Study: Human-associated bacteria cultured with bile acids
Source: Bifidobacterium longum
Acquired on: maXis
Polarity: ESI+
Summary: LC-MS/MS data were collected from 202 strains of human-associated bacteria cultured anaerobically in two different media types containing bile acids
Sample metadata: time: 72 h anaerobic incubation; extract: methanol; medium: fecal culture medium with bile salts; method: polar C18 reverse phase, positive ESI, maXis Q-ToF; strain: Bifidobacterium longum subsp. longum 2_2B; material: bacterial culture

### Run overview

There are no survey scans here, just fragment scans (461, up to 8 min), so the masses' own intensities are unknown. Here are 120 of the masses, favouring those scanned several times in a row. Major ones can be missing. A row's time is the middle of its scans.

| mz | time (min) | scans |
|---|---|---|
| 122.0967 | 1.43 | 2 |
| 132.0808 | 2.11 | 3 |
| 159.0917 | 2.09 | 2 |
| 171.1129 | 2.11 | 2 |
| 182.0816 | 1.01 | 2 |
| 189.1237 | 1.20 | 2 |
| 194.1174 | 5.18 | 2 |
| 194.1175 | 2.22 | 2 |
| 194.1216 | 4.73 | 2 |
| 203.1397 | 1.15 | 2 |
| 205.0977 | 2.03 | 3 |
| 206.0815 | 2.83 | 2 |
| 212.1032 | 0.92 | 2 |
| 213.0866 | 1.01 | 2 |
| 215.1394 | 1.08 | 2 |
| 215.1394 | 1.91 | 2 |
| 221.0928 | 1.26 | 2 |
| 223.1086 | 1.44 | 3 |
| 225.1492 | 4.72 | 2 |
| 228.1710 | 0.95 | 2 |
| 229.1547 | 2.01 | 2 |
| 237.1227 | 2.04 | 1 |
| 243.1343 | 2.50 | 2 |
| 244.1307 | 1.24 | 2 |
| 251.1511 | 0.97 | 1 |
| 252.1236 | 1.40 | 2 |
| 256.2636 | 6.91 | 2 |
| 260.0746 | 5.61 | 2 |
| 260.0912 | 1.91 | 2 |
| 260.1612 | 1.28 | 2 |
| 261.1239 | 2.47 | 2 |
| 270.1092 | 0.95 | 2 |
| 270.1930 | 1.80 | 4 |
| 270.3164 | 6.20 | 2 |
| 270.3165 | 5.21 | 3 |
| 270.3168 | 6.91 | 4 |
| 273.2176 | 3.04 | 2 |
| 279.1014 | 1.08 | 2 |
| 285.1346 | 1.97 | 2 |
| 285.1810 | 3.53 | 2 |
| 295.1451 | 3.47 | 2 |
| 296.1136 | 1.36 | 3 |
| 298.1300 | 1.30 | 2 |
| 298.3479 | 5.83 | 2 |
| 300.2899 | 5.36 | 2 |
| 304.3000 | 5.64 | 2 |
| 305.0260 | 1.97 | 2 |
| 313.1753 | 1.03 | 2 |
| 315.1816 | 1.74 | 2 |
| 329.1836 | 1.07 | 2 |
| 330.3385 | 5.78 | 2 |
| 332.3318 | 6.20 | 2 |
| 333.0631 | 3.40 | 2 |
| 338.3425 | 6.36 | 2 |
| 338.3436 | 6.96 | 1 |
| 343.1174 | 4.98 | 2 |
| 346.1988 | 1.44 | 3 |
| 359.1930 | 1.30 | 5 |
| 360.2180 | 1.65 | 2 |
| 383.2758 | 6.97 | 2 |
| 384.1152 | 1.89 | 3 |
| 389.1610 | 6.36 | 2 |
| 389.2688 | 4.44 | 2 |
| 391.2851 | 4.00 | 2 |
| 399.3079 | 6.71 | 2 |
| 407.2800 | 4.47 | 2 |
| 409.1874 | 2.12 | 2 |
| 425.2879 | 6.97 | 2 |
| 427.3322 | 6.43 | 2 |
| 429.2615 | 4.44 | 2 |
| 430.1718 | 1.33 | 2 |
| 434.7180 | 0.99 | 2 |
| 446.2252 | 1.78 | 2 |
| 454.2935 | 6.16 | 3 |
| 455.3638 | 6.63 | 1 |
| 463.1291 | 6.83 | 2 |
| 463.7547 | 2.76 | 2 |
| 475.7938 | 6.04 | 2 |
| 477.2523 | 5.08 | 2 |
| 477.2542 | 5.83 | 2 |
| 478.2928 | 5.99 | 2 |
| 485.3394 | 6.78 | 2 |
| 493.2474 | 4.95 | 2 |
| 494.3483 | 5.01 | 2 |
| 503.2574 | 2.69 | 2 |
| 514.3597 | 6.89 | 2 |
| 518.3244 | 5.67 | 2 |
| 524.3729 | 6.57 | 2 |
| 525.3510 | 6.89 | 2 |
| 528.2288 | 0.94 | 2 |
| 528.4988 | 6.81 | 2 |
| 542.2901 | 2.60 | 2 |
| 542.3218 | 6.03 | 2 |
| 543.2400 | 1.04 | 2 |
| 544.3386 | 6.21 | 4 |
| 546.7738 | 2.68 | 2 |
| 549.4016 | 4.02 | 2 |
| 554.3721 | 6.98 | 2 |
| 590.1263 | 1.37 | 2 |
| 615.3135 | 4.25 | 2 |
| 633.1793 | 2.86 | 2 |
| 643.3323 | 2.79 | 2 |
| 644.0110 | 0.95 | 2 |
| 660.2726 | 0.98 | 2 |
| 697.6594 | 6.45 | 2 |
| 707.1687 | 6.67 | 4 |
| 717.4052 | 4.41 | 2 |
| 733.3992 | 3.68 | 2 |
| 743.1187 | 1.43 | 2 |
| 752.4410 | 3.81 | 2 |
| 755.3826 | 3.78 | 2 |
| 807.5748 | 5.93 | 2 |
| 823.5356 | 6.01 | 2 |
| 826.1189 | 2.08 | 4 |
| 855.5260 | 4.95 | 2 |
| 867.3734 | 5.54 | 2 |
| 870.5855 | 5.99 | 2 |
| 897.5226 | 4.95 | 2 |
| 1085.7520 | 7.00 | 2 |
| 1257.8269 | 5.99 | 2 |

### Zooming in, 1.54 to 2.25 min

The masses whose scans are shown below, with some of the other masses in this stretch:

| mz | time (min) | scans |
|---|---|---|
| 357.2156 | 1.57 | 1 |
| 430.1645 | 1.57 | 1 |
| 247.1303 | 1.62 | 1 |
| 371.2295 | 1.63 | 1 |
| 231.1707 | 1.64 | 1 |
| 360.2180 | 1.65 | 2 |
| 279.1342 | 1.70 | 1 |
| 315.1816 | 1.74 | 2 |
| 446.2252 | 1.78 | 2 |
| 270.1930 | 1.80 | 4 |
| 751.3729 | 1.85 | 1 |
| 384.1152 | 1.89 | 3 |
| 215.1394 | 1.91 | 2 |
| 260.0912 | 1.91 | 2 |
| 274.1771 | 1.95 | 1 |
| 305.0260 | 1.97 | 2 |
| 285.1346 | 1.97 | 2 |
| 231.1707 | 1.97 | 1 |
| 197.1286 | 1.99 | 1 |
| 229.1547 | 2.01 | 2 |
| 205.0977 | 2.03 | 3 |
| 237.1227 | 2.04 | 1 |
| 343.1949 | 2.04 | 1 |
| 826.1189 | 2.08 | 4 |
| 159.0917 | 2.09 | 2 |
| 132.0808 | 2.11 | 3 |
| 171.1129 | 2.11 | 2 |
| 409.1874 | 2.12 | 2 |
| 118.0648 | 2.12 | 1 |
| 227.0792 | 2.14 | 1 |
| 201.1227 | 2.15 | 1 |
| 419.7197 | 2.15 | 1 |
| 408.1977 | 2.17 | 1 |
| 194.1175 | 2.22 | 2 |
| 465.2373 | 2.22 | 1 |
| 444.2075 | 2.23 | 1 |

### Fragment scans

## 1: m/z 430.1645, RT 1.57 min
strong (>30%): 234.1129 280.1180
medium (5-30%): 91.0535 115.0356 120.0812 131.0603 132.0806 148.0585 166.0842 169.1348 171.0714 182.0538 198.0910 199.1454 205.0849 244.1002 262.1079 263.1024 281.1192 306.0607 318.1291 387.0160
Low-mass fragments fit 132.0806 C9H10N+, 131.0603 C8H7N2+, 120.0812 C8H10N+, 91.0535 C7H7+. No formula scored well. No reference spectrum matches.

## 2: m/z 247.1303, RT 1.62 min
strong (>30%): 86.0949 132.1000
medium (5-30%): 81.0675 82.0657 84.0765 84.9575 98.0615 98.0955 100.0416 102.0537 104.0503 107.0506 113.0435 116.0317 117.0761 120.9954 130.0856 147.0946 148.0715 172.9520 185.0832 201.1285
Ion formula probably C10H19N2O5+. A better scan would help confirm this.

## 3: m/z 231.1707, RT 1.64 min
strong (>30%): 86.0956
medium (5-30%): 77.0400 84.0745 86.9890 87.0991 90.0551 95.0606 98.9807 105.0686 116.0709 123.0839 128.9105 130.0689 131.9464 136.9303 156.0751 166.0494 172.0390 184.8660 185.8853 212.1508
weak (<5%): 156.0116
Ion C11H23N2O3+, likely [M+H]+ of C11H22N2O3; structure open. Confidence 0.84. Likely class: Carboxylic acids and derivatives.
Peak formulas, by exact mass: 116.0709 = C5H10NO2+ (C6H13NO lost) | 95.0606 = C5H7N2+ | 90.0551 = C3H8NO2+ (C8H15NO lost) | 86.0956 = C5H12N+ (C6H11NO3 lost)

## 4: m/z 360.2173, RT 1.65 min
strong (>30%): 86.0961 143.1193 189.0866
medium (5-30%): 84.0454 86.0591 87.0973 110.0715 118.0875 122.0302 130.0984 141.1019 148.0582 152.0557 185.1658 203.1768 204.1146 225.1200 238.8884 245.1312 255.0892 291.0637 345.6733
Ion formula probably C21H30NO4+. Some main peaks are unassigned, so the spectrum may be mixed.

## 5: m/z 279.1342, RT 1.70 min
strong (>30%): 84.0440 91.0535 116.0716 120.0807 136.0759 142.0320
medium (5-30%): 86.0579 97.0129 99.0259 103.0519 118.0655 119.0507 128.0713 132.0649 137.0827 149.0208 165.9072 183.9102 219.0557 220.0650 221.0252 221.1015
Ion formula probably C14H19N2O4+. Confidence 0.53. Likely class: Carboxylic acids and derivatives.
Peak formulas, by exact mass: 137.0827 = C8H11NO+• | 136.0759 = C8H10NO+ (C6H9NO3 lost) | 132.0649 = C5H10NO3+ (C9H9NO lost) | 128.0713 = C6H10NO2+ (C8H9NO2 lost) | 120.0807 = C8H10N+ (C6H9NO4 lost) | 118.0655 = C8H8N+ (C6H11NO4 lost) | 91.0535 = C7H7+ (C7H12N2O4 lost) | 84.0440 = C4H6NO+ (C10H13NO3 lost)

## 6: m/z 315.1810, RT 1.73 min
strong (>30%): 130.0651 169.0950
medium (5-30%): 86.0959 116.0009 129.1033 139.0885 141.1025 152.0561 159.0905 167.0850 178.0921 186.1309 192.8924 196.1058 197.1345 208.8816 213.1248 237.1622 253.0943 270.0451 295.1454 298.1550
Ion formula probably C17H23N4O2+. A better scan would help confirm this.

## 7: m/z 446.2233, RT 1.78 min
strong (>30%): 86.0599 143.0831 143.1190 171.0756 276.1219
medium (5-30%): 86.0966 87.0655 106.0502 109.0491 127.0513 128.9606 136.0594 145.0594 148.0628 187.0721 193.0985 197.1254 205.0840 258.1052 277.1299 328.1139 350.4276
Ion C18H32N5O8+, likely [M+H]+ of C18H31N5O8; structure open. Confidence 0.87.
Peak formulas, by exact mass: 328.1139 = C13H18N3O7+ (C5H14N2O lost) | 277.1299 = C15H19NO4+• | 276.1219 = C15H18NO4+ | 258.1052 = C5H16N5O7+ (C13H16O lost) | 205.0840 = C10H11N3O2+• | 197.1254 = C5H17N4O4+ | 187.0721 = C7H11N2O4+ | 171.0756 = C7H11N2O3+ | 109.0491 = C3H9O4+ | 106.0502 = C3H8NO3+ | 86.0966 = C5H12N+ | 86.0599 = C4H8NO+

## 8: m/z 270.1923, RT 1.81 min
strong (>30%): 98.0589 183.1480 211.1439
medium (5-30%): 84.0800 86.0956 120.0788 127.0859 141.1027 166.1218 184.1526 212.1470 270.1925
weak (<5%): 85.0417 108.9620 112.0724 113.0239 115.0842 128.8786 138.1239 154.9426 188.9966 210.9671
Tentatively cyclo(L-Leu-Arg), CC(C)CC1NC(=O)C(CCCNC(=N)N)NC1=O or a related isomer (C12H23N5O2, [M+H]+). Confidence 0.58. Likely class: Carboxylic acids and derivatives.
Peak formulas, by exact mass: 270.1925 = C12H24N5O2+ (precursor) | 211.1439 = C11H19N2O2+ (CH5N3 lost) | 166.1218 = C10H16NO+ (C2H8N4O lost) | 141.1027 = C7H13N2O+ (C5H11N3O lost) | 127.0859 = C6H11N2O+ (C6H13N3O lost) | 86.0956 = C5H12N+ (C7H12N4O2 lost) | 84.0800 = C5H10N+ (C7H14N4O2 lost)

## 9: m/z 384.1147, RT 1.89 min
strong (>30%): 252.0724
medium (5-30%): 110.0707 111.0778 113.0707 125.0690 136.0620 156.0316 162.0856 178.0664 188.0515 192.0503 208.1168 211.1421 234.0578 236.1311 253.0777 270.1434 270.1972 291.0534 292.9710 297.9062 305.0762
Tentatively S-N6-succinyladenosine, O=C(O)CC(Nc1ncnc2c1ncn2C1OC(CO)C(O)C1O)C(=O)O (C14H17N5O8, [M+H]+). Confidence 0.63.
Chance of each structure for C14H17N5O8 [M+H]+: S-N6-succinyladenosine, O=C(O)CC(Nc1ncnc2c1ncn2C1OC(CO)C(O)C1O)C(=O)O, p=0.63 | other, p=0.37
Peak formulas, by exact mass: 252.0724 = C9H10N5O4+ (C5H8O4 lost) | 192.0503 = C6H10NO6+ (C8H8N4O2 lost) | 136.0620 = C5H6N5+ | 113.0707 = C5H9N2O+ | 110.0707 = C5H8N3+

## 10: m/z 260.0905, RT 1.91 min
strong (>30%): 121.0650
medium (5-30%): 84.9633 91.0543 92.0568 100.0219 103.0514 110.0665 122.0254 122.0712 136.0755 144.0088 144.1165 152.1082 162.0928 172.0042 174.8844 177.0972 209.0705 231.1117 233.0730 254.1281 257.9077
Ion formula probably C14H14NO4+. A better scan would help confirm this. Confidence 0.90.
Peak formulas, by exact mass: 136.0755 = C8H10NO+ (C6H4O3 lost) | 121.0650 = C8H9O+ (C6H5NO3 lost) | 91.0543 = C7H7+ (C7H7NO4 lost)

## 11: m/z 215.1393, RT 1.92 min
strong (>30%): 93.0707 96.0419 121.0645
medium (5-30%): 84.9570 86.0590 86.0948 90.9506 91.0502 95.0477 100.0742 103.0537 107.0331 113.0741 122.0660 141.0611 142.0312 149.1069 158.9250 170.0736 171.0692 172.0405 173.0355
Ion formula probably C10H19N2O3+. Some main peaks are unassigned, so the spectrum may be mixed.

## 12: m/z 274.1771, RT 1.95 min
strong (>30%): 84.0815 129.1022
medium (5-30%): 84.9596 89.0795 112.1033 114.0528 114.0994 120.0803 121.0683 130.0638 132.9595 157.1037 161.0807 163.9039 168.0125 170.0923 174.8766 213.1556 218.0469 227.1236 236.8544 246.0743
Ion C12H24N3O4+, likely [M+H]+ of C12H23N3O4; structure open. A better scan would help confirm this. Confidence 0.72.
Chance of each structure for C12H23N3O4 [M+H]+: Gly-Val-Val, CC(C)C(NC(=O)C(NC(=O)CN)C(C)C)C(=O)O, p=0.15 | other, p=0.85
Peak formulas, by exact mass: 170.0923 = C7H12N3O2+ (C5H12O2 lost) | 161.0807 = C7H13O4+ (C5H11N3 lost) | 129.1022 = C6H13N2O+ (C6H11NO3 lost) | 120.0803 = C8H10N+ | 84.0815 = C5H10N+ (C7H14N2O4 lost)

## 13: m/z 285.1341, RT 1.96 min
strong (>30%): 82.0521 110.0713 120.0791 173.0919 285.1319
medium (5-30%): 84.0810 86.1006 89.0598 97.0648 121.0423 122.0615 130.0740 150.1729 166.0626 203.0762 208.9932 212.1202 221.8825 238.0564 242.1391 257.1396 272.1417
Ion formula probably C15H17N4O2+. Confidence 0.64.
Chance of each structure for C15H16N4O2 [M+H]+: CYCLO(-HIS-PHE), O=C1NC(Cc2cnc[nH]2)C(=O)NC1Cc1ccccc1, p=0.39 | other, p=0.61
Peak formulas, by exact mass: 285.1319 = C15H17N4O2+ (precursor) | 257.1396 = C14H17N4O+ (CO lost) | 110.0713 = C5H8N3+ (C10H9NO2 lost) | 97.0648 = C6H9O+ (C9H8N4O lost) | 84.0810 = C5H10N+

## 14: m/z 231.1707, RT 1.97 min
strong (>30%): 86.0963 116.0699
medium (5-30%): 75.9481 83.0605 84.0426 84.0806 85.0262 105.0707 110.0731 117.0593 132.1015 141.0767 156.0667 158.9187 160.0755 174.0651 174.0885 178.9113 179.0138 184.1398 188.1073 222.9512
Ion C11H23N2O3+, likely [M+H]+ of C11H22N2O3; structure open. Confidence 0.84. Likely class: Carboxylic acids and derivatives.
Peak formulas, by exact mass: 132.1015 = C6H14NO2+ (C5H9NO lost) | 116.0699 = C5H10NO2+ (C6H13NO lost) | 105.0707 = C8H9+ | 86.0963 = C5H12N+ (C6H11NO3 lost) | 84.0806 = C5H10N+ (C6H13NO3 lost) | 83.0605 = C4H7N2+ (C7H16O3 lost)

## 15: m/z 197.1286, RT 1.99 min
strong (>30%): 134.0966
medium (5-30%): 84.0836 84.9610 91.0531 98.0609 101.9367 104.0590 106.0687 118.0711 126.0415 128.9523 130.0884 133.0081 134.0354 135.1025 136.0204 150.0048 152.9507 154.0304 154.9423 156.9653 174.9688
Ion formula probably C10H17N2O2+. Some main peaks are unassigned, so the spectrum may be mixed.

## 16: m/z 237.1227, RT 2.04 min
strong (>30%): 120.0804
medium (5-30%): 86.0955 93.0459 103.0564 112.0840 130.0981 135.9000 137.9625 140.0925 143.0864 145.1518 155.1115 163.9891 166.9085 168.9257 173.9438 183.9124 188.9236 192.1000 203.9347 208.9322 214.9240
Composition C12H17N2O3+; not identified further. A better scan would help confirm this. Some main peaks are unassigned, so the spectrum may be mixed.

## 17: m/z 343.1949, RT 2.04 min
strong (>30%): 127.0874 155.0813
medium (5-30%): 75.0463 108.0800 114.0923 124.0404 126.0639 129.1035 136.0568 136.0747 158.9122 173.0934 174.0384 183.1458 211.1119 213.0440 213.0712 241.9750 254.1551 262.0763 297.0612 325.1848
Precursor loses H2O to 325.1848. Low-mass fragments fit 127.0874 C6H11N2O+, 114.0923 C6H12NO+, 108.0800 C7H10N+. No formula scored well. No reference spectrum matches.

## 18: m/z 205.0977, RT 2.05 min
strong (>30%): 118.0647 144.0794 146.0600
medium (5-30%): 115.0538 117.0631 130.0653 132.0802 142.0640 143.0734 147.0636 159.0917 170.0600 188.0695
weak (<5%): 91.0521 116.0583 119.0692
Neutral formula C11H12N2O2 ([M+H]+); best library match Tryptophan, SMILES NC(Cc1c[nH]c2ccccc12)C(=O)O. Class: Organoheterocyclic compounds > Indoles and derivatives.
Peak formulas, by exact mass: 188.0695 = C11H10NO2+ (NH3 lost) | 170.0600 = C11H8NO+ (H2O + NH3 lost) | 159.0917 = C10H11N2+ tryptophan immonium | 146.0600 = C9H8NO+ (C2H5NO lost) | 143.0734 = C10H9N+• | 132.0802 = C9H10N+ from *Cc1c[nH]c2ccccc12 | 130.0653 = C9H8N+ indolylmethyl (quinolinium) | 118.0647 = C8H8N+ from *c1c[nH]c2ccccc12 | 115.0538 = C9H7+ (C2H6N2O2 lost)

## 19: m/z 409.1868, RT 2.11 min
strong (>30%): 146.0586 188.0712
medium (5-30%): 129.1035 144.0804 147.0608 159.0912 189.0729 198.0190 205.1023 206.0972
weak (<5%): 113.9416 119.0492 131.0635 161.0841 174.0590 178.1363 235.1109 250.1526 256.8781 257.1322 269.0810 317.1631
Appears at about the same time as scan 18, and together they fit one molecule, C11H12N2O2, as [M+H]+ there and [2M+H]+ here. So this ion is probably C22H25N4O4+.
Peak formulas, by exact mass: 317.1631 = C21H21N2O+ (CH4N2O3 lost) | 269.0810 = C16H13O4+ (C6H12N4 lost) | 257.1322 = C20H17+ (C2H8N4O4 lost) | 235.1109 = C17H15O+ (C5H10N4O3 lost) | 206.0972 = C15H12N+ | 205.1023 = C16H13+ | 188.0712 = C11H10NO2+ | 159.0912 = C10H11N2+ | 146.0586 = C7H6N4+• | 144.0804 = C10H10N+ | 119.0492 = C8H7O+

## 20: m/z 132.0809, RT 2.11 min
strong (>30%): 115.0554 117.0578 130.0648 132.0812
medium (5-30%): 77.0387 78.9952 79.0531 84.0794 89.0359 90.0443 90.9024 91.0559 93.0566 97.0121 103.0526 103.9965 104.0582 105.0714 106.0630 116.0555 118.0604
Composition C9H10N+; not identified further. A better scan would help confirm this.

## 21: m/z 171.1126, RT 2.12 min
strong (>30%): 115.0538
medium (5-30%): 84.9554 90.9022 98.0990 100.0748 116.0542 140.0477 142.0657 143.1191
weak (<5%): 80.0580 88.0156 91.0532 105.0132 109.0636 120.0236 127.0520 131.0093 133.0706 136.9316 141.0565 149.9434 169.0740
Ion formula probably C8H15N2O2+. Some main peaks are unassigned, so the spectrum may be mixed.

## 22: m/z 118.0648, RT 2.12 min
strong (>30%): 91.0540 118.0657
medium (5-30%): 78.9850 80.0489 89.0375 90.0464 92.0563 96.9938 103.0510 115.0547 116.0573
Composition C8H8N+; not identified further. A better scan would help confirm this. Confidence 0.98.
Peak formulas, by exact mass: 118.0657 = C8H8N+ (precursor) | 91.0540 = C7H7+ (HCN lost) | 80.0489 = C5H6N+ (C3H2 lost)

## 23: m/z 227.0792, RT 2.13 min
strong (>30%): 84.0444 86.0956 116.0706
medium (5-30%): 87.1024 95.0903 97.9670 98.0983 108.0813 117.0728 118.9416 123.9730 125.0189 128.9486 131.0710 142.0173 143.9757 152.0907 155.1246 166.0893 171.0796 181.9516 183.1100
Low-mass fragments fit 131.0710 C6H11O3+, 116.0706 C5H10NO2+, 108.0813 C7H10N+, 86.0956 C5H12N+, 84.0444 C4H6NO+. Often a marker: 86.0956 (leucine or isoleucine immonium), 84.0444 (glutamate or glutamine fragment); isomers are possible. No formula scored well. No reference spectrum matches.

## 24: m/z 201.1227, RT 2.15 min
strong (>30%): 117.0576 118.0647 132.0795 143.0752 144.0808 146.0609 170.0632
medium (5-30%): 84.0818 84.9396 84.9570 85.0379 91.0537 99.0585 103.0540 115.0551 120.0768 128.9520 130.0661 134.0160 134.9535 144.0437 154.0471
Ion formula probably C9H17N2O3+. A better scan would help confirm this.

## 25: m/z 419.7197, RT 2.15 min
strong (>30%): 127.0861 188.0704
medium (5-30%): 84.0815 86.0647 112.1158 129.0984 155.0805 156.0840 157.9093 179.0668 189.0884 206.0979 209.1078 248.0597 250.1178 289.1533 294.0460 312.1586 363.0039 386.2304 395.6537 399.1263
Low-mass fragments fit 84.0815 C5H10N+. No formula scored well. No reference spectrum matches.

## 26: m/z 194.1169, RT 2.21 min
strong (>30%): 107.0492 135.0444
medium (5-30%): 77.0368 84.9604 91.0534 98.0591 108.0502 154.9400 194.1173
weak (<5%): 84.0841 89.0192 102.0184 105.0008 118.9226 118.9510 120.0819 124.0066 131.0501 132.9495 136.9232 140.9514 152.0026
Composition C11H16NO2+; not identified further. A better scan would help confirm this. Confidence 0.98.
Chance of each structure: (4-carboxyphenyl)methyl-trimethylazanium, C[N+](C)(C)Cc1ccc(C(=O)O)cc1 as [M]+, p=0.13 | 2-phenyl-2-(trimethylazaniumyl)acetate, C[N+](C)(C)C(C(=O)[O-])c1ccccc1 as [M+H]+, p=0.03 | C[N+](C)(C)CC(=O)c1ccc(O)cc1 as [M]+ (in silico), p=0.03 | other, p=0.81
Peak formulas, by exact mass: 194.1173 = C11H16NO2+ (precursor) | 135.0444 = C8H7O2+ (C3H9N lost) | 107.0492 = C7H7O+ (C4H9NO lost) | 98.0591 = C5H8NO+ (C6H8O lost) | 91.0534 = C7H7+ (C4H9NO2 lost)

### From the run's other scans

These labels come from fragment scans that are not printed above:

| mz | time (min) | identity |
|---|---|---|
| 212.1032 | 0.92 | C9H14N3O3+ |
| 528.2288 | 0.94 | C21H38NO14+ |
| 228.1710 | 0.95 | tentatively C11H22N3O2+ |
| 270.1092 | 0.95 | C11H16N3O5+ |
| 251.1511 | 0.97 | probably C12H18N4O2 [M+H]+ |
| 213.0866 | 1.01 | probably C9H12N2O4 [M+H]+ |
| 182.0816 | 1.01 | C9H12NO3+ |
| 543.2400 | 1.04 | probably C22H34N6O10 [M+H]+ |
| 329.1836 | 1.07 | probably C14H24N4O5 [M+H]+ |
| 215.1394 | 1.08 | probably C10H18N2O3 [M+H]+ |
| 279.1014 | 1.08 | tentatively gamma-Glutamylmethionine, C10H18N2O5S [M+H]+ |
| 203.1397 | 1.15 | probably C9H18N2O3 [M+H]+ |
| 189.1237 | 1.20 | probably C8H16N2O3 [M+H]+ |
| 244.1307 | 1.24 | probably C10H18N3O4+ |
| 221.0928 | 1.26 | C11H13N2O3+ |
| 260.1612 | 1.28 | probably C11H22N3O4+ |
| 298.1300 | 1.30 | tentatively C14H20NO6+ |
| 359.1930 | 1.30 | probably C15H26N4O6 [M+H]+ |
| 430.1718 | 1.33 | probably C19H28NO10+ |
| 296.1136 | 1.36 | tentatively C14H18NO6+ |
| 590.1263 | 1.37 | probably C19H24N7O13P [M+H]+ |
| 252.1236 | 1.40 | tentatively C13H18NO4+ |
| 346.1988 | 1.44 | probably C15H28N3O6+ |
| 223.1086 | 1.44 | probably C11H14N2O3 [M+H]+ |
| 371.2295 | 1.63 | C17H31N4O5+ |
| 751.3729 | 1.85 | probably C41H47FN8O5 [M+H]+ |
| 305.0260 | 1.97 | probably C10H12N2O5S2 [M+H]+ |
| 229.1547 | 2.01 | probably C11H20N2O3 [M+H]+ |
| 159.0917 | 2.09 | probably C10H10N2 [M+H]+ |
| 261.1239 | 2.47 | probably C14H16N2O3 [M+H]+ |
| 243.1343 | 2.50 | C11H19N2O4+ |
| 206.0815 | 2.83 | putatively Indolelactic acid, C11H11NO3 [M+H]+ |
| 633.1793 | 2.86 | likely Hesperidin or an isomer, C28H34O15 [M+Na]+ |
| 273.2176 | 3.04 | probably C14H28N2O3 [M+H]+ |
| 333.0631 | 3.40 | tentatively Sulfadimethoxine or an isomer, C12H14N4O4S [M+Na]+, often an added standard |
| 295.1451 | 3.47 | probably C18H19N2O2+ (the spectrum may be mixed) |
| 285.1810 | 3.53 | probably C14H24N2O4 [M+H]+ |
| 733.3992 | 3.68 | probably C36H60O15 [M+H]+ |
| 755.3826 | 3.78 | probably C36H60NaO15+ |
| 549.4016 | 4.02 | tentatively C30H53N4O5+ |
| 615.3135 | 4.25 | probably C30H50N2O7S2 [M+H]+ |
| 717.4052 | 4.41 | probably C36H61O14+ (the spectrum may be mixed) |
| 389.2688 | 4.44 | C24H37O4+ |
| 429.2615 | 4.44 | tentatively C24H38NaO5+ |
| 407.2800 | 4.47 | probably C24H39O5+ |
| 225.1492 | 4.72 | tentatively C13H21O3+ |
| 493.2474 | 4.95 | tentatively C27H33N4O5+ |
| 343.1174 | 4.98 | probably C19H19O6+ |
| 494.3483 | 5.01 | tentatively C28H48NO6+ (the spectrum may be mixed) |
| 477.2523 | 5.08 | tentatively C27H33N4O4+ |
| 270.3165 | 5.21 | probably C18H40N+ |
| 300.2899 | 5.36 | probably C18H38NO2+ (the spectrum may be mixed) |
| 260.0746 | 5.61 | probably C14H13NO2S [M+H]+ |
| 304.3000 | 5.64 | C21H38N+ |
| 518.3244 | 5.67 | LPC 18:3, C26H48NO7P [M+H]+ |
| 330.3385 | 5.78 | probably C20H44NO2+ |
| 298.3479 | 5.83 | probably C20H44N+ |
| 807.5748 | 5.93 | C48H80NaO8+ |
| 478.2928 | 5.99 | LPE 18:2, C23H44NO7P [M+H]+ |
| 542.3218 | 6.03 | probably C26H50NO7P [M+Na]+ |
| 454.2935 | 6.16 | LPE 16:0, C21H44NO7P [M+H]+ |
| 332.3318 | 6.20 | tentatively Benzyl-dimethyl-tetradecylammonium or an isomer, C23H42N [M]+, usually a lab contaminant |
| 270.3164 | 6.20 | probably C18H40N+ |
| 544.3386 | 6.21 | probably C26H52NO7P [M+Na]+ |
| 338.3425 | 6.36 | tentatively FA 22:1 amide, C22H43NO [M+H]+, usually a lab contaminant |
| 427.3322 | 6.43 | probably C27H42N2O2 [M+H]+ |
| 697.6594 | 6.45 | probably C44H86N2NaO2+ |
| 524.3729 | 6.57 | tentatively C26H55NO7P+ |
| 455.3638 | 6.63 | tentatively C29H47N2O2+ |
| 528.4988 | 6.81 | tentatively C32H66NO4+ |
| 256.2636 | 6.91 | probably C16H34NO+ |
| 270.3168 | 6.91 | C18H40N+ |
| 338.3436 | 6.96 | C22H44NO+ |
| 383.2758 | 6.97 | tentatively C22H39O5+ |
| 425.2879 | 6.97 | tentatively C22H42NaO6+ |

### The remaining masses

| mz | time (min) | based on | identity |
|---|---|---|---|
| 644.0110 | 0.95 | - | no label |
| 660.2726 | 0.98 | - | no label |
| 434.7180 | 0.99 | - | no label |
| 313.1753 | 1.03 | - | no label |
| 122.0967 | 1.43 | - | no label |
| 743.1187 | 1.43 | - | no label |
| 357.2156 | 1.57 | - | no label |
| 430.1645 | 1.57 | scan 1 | no label |
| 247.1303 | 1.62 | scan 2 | tentatively C10H19N2O5+ |
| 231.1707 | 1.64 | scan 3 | probably C11H22N2O3 [M+H]+ |
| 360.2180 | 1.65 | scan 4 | tentatively C21H30NO4+ (the spectrum may be mixed) |
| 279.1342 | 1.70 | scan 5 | tentatively C14H19N2O4+ |
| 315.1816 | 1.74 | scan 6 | tentatively C17H23N4O2+ |
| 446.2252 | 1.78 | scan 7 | probably C18H31N5O8 [M+H]+ |
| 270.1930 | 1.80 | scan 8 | tentatively cyclo(L-Leu-Arg) or an isomer, C12H23N5O2 [M+H]+ |
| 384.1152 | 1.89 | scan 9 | tentatively S-N6-succinyladenosine, C14H17N5O8 [M+H]+ |
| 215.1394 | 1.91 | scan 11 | tentatively C10H19N2O3+ (the spectrum may be mixed) |
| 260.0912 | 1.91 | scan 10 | tentatively C14H14NO4+ |
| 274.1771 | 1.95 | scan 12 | probably C12H23N3O4 [M+H]+ |
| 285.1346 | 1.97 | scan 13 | tentatively C15H17N4O2+ |
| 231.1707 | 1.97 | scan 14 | probably C11H22N2O3 [M+H]+ |
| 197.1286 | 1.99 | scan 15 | tentatively C10H17N2O2+ (the spectrum may be mixed) |
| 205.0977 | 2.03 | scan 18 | putatively Tryptophan, C11H12N2O2 [M+H]+ |
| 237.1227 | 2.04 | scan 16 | probably C12H17N2O3+ (the spectrum may be mixed) |
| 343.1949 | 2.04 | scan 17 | no label |
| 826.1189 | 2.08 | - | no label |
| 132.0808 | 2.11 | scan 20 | probably C9H10N+ |
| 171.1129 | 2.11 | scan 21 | tentatively C8H15N2O2+ (the spectrum may be mixed) |
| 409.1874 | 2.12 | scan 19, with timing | probably [2M+H]+ of the molecule that gives 205.0977 (putatively Tryptophan) |
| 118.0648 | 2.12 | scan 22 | probably C8H8N+ |
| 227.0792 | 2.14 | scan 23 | no label |
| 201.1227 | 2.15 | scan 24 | tentatively C9H17N2O3+ |
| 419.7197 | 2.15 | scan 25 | no label |
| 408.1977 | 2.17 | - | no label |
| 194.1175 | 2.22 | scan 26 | probably C11H16NO2+ |
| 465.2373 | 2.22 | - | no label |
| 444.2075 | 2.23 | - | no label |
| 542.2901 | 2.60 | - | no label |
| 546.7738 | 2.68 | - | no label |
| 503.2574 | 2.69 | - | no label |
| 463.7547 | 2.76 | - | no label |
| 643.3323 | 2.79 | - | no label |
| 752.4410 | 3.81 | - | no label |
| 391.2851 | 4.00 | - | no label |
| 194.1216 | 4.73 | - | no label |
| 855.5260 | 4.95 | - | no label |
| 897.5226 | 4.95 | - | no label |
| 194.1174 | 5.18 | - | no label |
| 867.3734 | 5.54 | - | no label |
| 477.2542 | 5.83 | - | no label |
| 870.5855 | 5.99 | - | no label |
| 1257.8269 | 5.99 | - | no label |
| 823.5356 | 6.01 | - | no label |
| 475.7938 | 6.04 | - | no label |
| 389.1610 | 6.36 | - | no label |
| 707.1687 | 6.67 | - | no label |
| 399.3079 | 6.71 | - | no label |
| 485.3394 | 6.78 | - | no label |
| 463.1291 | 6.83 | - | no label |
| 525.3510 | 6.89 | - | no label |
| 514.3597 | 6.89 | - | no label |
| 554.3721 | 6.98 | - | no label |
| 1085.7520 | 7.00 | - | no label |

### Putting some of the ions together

- At 2.03 min, 2 masses probably come from one molecule, putatively Tryptophan (C11H12N2O2): 205.0977 [M+H]+ and 409.1874 [2M+H]+.